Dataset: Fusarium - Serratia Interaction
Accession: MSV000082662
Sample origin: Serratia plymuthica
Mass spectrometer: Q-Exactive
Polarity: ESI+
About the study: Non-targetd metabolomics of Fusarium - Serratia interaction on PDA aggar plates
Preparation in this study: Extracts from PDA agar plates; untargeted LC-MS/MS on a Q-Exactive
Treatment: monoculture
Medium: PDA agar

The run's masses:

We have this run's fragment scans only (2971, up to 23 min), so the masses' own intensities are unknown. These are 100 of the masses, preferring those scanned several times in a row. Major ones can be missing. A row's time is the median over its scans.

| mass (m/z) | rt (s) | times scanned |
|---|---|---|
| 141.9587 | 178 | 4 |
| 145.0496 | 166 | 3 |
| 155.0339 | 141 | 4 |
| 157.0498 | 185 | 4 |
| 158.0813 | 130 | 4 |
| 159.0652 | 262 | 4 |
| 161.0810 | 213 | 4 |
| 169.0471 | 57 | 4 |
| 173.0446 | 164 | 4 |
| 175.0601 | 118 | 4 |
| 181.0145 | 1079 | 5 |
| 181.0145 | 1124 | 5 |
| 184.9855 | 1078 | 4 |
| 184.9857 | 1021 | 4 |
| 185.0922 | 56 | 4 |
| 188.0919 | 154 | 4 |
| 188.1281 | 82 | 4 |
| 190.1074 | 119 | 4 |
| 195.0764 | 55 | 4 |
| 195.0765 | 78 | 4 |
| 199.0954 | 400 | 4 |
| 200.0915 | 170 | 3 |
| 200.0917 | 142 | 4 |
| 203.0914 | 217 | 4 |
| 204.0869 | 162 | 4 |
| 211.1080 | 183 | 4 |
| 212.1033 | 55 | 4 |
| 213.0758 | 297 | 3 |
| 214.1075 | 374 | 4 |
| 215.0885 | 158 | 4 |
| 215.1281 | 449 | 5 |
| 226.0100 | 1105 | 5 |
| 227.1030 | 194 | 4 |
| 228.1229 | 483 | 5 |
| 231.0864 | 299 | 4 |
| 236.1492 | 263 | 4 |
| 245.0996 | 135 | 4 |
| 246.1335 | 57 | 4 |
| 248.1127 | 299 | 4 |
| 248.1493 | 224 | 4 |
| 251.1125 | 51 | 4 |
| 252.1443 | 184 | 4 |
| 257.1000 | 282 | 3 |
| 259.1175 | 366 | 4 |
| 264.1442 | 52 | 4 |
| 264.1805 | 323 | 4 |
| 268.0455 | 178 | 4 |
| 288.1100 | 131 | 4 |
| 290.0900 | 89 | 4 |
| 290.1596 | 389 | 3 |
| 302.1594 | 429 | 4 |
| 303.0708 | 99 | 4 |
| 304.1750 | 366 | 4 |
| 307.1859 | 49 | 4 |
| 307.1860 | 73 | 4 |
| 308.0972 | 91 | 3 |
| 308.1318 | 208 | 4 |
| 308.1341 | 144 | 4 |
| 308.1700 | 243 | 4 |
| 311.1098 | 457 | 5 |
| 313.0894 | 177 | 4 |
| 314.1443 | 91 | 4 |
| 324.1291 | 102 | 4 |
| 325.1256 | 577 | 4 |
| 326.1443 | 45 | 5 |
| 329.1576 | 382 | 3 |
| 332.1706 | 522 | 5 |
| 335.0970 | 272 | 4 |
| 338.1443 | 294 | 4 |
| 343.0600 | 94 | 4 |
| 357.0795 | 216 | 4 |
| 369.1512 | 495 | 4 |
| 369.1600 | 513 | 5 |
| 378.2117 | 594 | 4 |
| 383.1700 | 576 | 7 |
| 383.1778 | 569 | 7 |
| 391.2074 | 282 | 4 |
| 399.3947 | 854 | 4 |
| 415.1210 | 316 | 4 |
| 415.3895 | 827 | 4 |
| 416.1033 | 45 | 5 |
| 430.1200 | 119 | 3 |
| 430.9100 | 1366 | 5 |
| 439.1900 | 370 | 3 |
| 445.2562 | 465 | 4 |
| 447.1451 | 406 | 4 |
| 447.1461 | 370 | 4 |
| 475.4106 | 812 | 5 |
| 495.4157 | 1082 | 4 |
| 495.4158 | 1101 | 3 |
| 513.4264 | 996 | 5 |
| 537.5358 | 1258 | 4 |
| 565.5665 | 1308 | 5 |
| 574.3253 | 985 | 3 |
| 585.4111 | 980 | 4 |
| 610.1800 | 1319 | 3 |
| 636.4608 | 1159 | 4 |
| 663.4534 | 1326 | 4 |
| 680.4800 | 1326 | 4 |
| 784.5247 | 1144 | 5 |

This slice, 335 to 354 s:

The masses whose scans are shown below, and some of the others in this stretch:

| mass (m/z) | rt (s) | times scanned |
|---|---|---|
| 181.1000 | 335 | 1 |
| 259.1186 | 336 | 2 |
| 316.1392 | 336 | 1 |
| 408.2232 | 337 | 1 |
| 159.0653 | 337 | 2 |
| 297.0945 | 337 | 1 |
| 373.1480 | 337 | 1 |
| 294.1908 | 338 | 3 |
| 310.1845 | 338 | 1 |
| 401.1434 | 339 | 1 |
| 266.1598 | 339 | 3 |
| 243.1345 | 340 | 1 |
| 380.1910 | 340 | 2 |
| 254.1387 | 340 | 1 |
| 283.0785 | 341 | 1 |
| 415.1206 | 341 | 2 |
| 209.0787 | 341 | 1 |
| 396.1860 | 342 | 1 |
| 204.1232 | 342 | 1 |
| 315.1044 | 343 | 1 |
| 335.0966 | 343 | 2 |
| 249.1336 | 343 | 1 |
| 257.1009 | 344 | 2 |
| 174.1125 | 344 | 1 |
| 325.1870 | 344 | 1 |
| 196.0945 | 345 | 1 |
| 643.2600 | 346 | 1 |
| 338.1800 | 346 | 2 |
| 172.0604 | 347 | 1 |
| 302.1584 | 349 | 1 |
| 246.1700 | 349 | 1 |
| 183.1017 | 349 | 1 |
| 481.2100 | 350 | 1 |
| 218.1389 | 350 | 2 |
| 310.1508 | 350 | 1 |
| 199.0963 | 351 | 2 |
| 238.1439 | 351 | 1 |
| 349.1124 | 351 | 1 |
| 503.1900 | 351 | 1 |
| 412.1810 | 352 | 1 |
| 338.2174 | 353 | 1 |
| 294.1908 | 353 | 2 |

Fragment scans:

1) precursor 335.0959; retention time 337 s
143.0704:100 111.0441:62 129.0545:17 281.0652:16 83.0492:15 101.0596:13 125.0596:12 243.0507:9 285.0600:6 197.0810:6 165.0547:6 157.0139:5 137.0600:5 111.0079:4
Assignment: Tentative composition C13H19O10+. Confidence 0.79.
Peak formulas, by exact mass: 285.0600: C12H13O8+; 281.0652: C13H13O7+ (loss of 3 H2O); 243.0507: C10H11O7+ (loss of C3H8O3); 197.0810: C10H13O4+ (loss of C3H6O6); 165.0547: C9H9O3+ (loss of C4H10O7); 157.0139: C6H5O5+ (loss of C7H14O5); 143.0704: C7H11O3+ (loss of C6H8O7); 137.0600: C8H9O2+ (loss of C5H10O8); 129.0545: C6H9O3+; 125.0596: C7H9O2+; 111.0441: C6H7O2+; 111.0079: C5H3O3+; 101.0596: C5H9O2+; 83.0492: C5H7O+

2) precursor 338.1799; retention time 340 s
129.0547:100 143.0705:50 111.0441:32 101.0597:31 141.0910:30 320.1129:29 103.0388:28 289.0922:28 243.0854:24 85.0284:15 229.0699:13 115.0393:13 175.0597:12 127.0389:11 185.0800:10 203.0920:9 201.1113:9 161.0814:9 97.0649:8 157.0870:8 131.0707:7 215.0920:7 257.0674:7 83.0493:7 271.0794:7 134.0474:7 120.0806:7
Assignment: C14H28NO8+; most likely C14H24O8 as [M+NH4]+. No structure assigned. This scan alone may not settle the call. Confidence 0.72.
Peak formulas, by exact mass: 243.0854: C11H15O6+; 203.0920: C9H15O5+ (loss of C5H13NO3); 201.1113: C10H17O4+ (loss of C4H11NO4); 185.0800: C9H13O4+; 175.0597: C7H11O5+ (loss of C7H17NO3); 161.0814: C7H13O4+ (loss of C7H15NO4); 157.0870: C8H13O3+ (loss of C6H15NO5); 143.0705: C7H11O3+ (loss of C7H17NO5); 141.0910: C8H13O2+ (loss of C6H15NO6); 131.0707: C6H11O3+; 129.0547: C6H9O3+; 127.0389: C6H7O3+; 115.0393: C5H7O3+; 111.0441: C6H7O2+; 103.0388: C4H7O3+; 101.0597: C5H9O2+; 97.0649: C6H9O+; 85.0284: C4H5O2+; 83.0493: C5H7O+

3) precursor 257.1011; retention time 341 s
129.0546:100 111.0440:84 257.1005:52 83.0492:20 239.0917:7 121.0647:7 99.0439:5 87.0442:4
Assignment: Composition C12H17O6+; not identified further. Confidence 0.99.
Peak formulas, by exact mass: 257.1005: C12H17O6+ (precursor); 239.0917: C12H15O5+ (loss of H2O); 129.0546: C6H9O3+ (loss of C6H8O3); 121.0647: C8H9O+ (loss of C4H8O5); 111.0440: C6H7O2+ (loss of C6H10O4); 99.0439: C5H7O2+ (loss of C7H10O4); 87.0442: C4H7O2+ (loss of C8H10O4); 83.0492: C5H7O+ (loss of C7H10O5)

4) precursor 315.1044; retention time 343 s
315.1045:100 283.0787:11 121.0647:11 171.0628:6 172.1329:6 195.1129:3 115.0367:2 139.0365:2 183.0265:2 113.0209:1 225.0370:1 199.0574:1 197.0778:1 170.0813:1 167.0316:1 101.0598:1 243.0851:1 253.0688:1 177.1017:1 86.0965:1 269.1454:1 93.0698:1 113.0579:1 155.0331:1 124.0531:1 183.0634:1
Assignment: Tentative composition C12H20NaO8+. Confidence 0.60.
Peak formulas, by exact mass: 315.1045: C12H20NaO8+ (precursor); 283.0787: C11H16NaO7+ (loss of CH4O); 253.0688: C10H14NaO6+ (loss of C2H6O2); 225.0370: C8H10NaO6+ (loss of C4H10O2); 199.0574: C7H12NaO5+ (loss of C5H8O3); 197.0778: C8H14NaO4+ (loss of C4H6O4); 183.0634: C7H12NaO4+ (loss of C5H8O4); 183.0265: C6H8NaO5+ (loss of C6H12O3); 171.0628: C6H12NaO4+ (loss of C6H8O4); 167.0316: C6H8NaO4+ (loss of C6H12O4); 155.0331: C7H7O4+; 139.0365: C5H8NaO3+ (loss of C7H12O5); 121.0647: C8H9O+; 115.0367: C3H8NaO3+; 113.0579: C4H10NaO2+; 113.0209: C3H6NaO3+; 101.0598: C5H9O2+; 93.0698: C7H9+

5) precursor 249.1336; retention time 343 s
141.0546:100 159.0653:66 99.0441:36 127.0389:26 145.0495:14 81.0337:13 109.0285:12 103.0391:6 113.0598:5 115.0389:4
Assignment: C11H21O6+; most likely C11H20O6 as [M+H]+. No structure assigned. Confidence 0.73.
Peak formulas, by exact mass: 159.0653: C7H11O4+ (loss of C4H10O2); 145.0495: C6H9O4+ (loss of C5H12O2); 127.0389: C6H7O3+; 113.0598: C6H9O2+ (loss of C5H12O4); 109.0285: C6H5O2+; 103.0391: C4H7O3+ (loss of C7H14O3); 99.0441: C5H7O2+ (loss of C6H14O4); 81.0337: C5H5O+

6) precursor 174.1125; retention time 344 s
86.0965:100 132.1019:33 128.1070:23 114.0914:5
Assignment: Tentatively N-acetyl-l-leucine, CC(=O)NC(CC(C)C)C(=O)O or a related isomer (C8H15NO3, [M+H]+). Confidence 0.56. Class: Carboxylic acids and derivatives.
Peak formulas, by exact mass: 132.1019: C6H14NO2+ (loss of C2H2O); 128.1070: C7H14NO+ (loss of CH2O2); 114.0914: C6H12NO+ (loss of C2H4O2); 86.0965: C5H12N+ (loss of C3H4O3)

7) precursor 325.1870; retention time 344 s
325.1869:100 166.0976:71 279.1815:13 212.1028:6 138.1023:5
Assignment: C15H25N4O4+; most likely C15H24N4O4 as [M+H]+. No structure assigned. Confidence 0.89. Class: Carboxylic acids and derivatives.
Peak formulas, by exact mass: 325.1869: C15H25N4O4+ (precursor); 279.1815: C14H23N4O2+ (loss of CH2O2); 212.1028: C9H14N3O3+ (loss of C6H11NO); 166.0976: C8H12N3O+ (loss of C7H13NO3); 138.1023: C7H12N3+ (loss of C8H13NO4)

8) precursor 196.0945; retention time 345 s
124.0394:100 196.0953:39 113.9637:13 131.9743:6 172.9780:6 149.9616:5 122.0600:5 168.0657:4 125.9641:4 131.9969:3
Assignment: Appears at about the same time as scan 6, and together they fit one molecule, C8H15NO3, as [M+H]+ there and [M+Na]+ here. The ion is then C8H15NNaO3+.

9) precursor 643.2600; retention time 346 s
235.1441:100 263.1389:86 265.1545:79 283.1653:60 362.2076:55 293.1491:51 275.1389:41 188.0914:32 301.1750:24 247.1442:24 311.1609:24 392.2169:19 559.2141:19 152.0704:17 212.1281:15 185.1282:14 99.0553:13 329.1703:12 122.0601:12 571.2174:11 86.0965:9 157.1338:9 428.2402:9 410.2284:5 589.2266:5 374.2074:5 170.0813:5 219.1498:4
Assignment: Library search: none. No formula scored well. By mass alone: 157.1338 C8H17N2O+, 122.0601 C7H8NO+, 99.0553 C4H7N2O+, 86.0965 C5H12N+.

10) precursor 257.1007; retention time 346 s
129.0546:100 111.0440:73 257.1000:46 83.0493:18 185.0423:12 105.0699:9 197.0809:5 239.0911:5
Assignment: Composition C12H17O6+; not identified further. Confidence 0.99.
Peak formulas, by exact mass: 257.1000: C12H17O6+ (precursor); 239.0911: C12H15O5+ (loss of H2O); 197.0809: C10H13O4+ (loss of C2H4O2); 129.0546: C6H9O3+ (loss of C6H8O3); 111.0440: C6H7O2+ (loss of C6H10O4); 105.0699: C8H9+ (loss of C4H8O6); 83.0493: C5H7O+ (loss of C7H10O5)

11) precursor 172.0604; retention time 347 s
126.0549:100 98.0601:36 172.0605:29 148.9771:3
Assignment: Composition C7H10NO4+; not identified further. Confidence 1.00.
Peak formulas, by exact mass: 172.0605: C7H10NO4+ (precursor); 126.0549: C6H8NO2+ (loss of CH2O2); 98.0601: C5H8NO+ (loss of C2H2O3)

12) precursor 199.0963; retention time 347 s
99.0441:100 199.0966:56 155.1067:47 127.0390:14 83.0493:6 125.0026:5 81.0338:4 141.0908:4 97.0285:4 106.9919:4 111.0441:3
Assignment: Composition C10H15O4+; not identified further. Confidence 1.00.
Peak formulas, by exact mass: 199.0966: C10H15O4+ (precursor); 155.1067: C9H15O2+ (loss of CO2); 127.0390: C6H7O3+ (loss of C4H8O); 99.0441: C5H7O2+ (loss of C5H8O2); 83.0493: C5H7O+ (loss of C5H8O3); 81.0338: C5H5O+ (loss of C5H10O3)

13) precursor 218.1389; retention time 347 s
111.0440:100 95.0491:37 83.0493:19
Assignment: Composition C10H20NO4+; not identified further. Confidence 1.00.
Peak formulas, by exact mass: 111.0440: C6H7O2+; 95.0491: C6H7O+; 83.0493: C5H7O+ (loss of C5H13NO3)

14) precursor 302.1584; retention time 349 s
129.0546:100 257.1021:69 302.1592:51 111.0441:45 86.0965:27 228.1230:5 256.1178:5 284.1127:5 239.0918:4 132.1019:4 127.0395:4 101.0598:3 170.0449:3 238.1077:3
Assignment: Tentative composition C14H24NO6+. Another ion of the same compound would help confirm this. Confidence 0.52.
Peak formulas, by exact mass: 302.1592: C14H24NO6+ (precursor); 257.1021: C12H17O6+ (loss of C2H7N); 256.1178: C12H18NO5+ (loss of C2H6O); 239.0918: C12H15O5+; 228.1230: C11H18NO4+ (loss of C3H6O2); 129.0546: C6H9O3+ (loss of C8H15NO3); 111.0441: C6H7O2+ (loss of C8H17NO4); 86.0965: C5H12N+

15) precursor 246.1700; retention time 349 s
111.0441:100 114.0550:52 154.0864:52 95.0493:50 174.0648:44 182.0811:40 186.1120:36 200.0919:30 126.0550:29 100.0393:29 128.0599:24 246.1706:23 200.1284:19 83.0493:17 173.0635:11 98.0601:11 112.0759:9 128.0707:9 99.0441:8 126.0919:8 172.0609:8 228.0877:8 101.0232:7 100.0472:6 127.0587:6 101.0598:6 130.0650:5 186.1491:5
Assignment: Tentative composition C12H24NO4+. Confidence 0.64.
Peak formulas, by exact mass: 246.1706: C12H24NO4+ (precursor); 200.1284: C10H18NO3+ (loss of C2H6O); 186.1491: C10H20NO2+ (loss of C2H4O2); 186.1120: C9H16NO3+ (loss of C3H8O); 128.0707: C6H10NO2+ (loss of C6H14O2); 126.0919: C7H12NO+ (loss of C5H12O3); 126.0550: C6H8NO2+; 114.0550: C5H8NO2+ (loss of C7H16O2); 112.0759: C6H10NO+ (loss of C6H14O3); 111.0441: C6H7O2+; 101.0598: C5H9O2+ (loss of C7H15NO2); 101.0232: C4H5O3+ (loss of C8H19NO); 100.0393: C4H6NO2+ (loss of C8H18O2); 99.0441: C5H7O2+ (loss of C7H17NO2); 98.0601: C5H8NO+ (loss of C7H16O3); 95.0493: C6H7O+; 83.0493: C5H7O+ (loss of C7H17NO3)

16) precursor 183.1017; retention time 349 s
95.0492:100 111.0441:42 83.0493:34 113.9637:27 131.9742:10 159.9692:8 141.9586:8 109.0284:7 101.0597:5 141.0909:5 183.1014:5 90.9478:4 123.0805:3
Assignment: Composition C10H15O3+; not identified further. Confidence 1.00.
Peak formulas, by exact mass: 183.1014: C10H15O3+ (precursor); 141.0909: C8H13O2+ (loss of C2H2O); 111.0441: C6H7O2+ (loss of C4H8O); 109.0284: C6H5O2+ (loss of C4H10O); 101.0597: C5H9O2+ (loss of C5H6O); 95.0492: C6H7O+ (loss of C4H8O2); 83.0493: C5H7O+ (loss of C5H8O2)

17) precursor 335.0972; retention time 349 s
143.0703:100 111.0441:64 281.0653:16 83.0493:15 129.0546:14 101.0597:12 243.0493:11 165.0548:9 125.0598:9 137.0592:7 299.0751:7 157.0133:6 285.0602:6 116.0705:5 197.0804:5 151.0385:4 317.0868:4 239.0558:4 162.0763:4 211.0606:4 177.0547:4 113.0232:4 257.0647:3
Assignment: Tentative composition C13H19O10+. Confidence 0.79.
Peak formulas, by exact mass: 317.0868: C13H17O9+ (loss of H2O); 299.0751: C13H15O8+ (loss of 2 H2O); 285.0602: C12H13O8+; 281.0653: C13H13O7+ (loss of 3 H2O); 243.0493: C10H11O7+ (loss of C3H8O3); 197.0804: C10H13O4+ (loss of C3H6O6); 165.0548: C9H9O3+ (loss of C4H10O7); 157.0133: C6H5O5+ (loss of C7H14O5); 151.0385: C8H7O3+ (loss of C5H12O7); 143.0703: C7H11O3+ (loss of C6H8O7); 137.0592: C8H9O2+ (loss of C5H10O8); 129.0546: C6H9O3+; 125.0598: C7H9O2+; 111.0441: C6H7O2+; 101.0597: C5H9O2+; 83.0493: C5H7O+

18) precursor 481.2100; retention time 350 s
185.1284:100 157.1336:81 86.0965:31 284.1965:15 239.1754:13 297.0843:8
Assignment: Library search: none. No formula scored well. By mass alone: 157.1336 C8H17N2O+, 86.0965 C5H12N+.

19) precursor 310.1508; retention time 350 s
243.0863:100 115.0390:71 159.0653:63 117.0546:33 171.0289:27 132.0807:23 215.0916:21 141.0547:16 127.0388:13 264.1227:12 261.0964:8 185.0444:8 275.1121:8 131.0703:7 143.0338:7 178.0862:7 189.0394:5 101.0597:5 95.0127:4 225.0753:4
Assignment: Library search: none. No formula scored well. By mass alone: 132.0807 C9H10N+, 131.0703 C6H11O3+, 117.0546 C5H9O3+, 115.0390 C5H7O3+.

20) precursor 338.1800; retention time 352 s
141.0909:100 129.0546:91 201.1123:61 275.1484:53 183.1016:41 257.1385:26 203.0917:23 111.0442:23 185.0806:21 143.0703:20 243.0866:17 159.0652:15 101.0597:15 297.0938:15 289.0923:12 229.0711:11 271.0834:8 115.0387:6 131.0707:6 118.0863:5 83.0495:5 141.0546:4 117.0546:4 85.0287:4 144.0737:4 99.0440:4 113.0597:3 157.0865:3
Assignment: C14H28NO8+; most likely C14H24O8 as [M+NH4]+. No structure assigned. Confidence 0.79.
Peak formulas, by exact mass: 275.1484: C13H23O6+ (loss of CH5NO2); 257.1385: C13H21O5+; 243.0866: C11H15O6+; 203.0917: C9H15O5+ (loss of C5H13NO3); 201.1123: C10H17O4+ (loss of C4H11NO4); 185.0806: C9H13O4+; 183.1016: C10H15O3+; 159.0652: C7H11O4+ (loss of C7H17NO4); 143.0703: C7H11O3+ (loss of C7H17NO5); 141.0909: C8H13O2+ (loss of C6H15NO6); 141.0546: C7H9O3+; 131.0707: C6H11O3+; 129.0546: C6H9O3+; 117.0546: C5H9O3+; 115.0387: C5H7O3+; 111.0442: C6H7O2+; 101.0597: C5H9O2+; 83.0495: C5H7O+

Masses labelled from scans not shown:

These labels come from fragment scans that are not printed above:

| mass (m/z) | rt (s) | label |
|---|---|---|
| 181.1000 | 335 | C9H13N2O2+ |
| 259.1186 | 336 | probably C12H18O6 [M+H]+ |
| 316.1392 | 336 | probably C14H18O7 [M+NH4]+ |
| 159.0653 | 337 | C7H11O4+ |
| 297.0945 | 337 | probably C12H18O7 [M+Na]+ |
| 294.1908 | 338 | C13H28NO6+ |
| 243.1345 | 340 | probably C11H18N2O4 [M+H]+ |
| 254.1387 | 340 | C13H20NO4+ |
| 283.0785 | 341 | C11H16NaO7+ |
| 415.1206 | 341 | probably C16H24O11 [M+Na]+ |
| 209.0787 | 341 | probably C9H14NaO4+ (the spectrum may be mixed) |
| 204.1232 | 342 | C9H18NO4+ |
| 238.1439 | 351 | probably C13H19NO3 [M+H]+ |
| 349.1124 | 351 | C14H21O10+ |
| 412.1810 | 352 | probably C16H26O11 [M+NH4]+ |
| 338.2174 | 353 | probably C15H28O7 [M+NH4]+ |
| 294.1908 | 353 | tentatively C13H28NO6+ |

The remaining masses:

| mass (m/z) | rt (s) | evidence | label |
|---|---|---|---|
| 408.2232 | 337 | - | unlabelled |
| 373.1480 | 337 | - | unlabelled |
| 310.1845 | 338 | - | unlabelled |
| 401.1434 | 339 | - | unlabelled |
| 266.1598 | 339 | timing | probably [M+NH4]+ of the molecule that gives 249.1336 (C11H20O6) |
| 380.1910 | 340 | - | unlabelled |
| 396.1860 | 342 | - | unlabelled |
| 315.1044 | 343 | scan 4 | tentatively C12H20NaO8+ |
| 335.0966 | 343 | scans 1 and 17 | tentatively C13H19O10+ |
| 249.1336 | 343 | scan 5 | probably C11H20O6 [M+H]+ |
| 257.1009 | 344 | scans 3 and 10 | C12H17O6+ |
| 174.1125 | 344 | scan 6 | tentatively N-acetyl-l-leucine or an isomer, C8H15NO3 [M+H]+ |
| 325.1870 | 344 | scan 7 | probably C15H24N4O4 [M+H]+ |
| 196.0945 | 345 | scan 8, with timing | probably [M+Na]+ of the molecule that gives 174.1125 (tentatively N-acetyl-l-leucine or an isomer) |
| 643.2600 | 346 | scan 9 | unlabelled |
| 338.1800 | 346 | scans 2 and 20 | probably C14H24O8 [M+NH4]+ |
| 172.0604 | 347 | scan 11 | C7H10NO4+ |
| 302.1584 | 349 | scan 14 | tentatively C14H24NO6+ |
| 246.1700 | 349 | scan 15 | tentatively C12H24NO4+ |
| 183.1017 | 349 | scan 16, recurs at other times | C10H15O3+ (perhaps background, or a peak's tail) |
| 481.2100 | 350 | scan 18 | unlabelled |
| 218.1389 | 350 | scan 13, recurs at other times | C10H20NO4+ (perhaps background, or a peak's tail) |
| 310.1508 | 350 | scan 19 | unlabelled |
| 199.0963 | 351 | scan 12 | C10H15O4+ |
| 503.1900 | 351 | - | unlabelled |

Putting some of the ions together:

- At 343 s, 2 masses probably come from one molecule, C11H20O6: 249.1336 [M+H]+ and 266.1598 [M+NH4]+.
- At 344 s, 2 masses probably come from one molecule, tentatively N-acetyl-l-leucine or an isomer (C8H15NO3): 174.1125 [M+H]+ and 196.0945 [M+Na]+.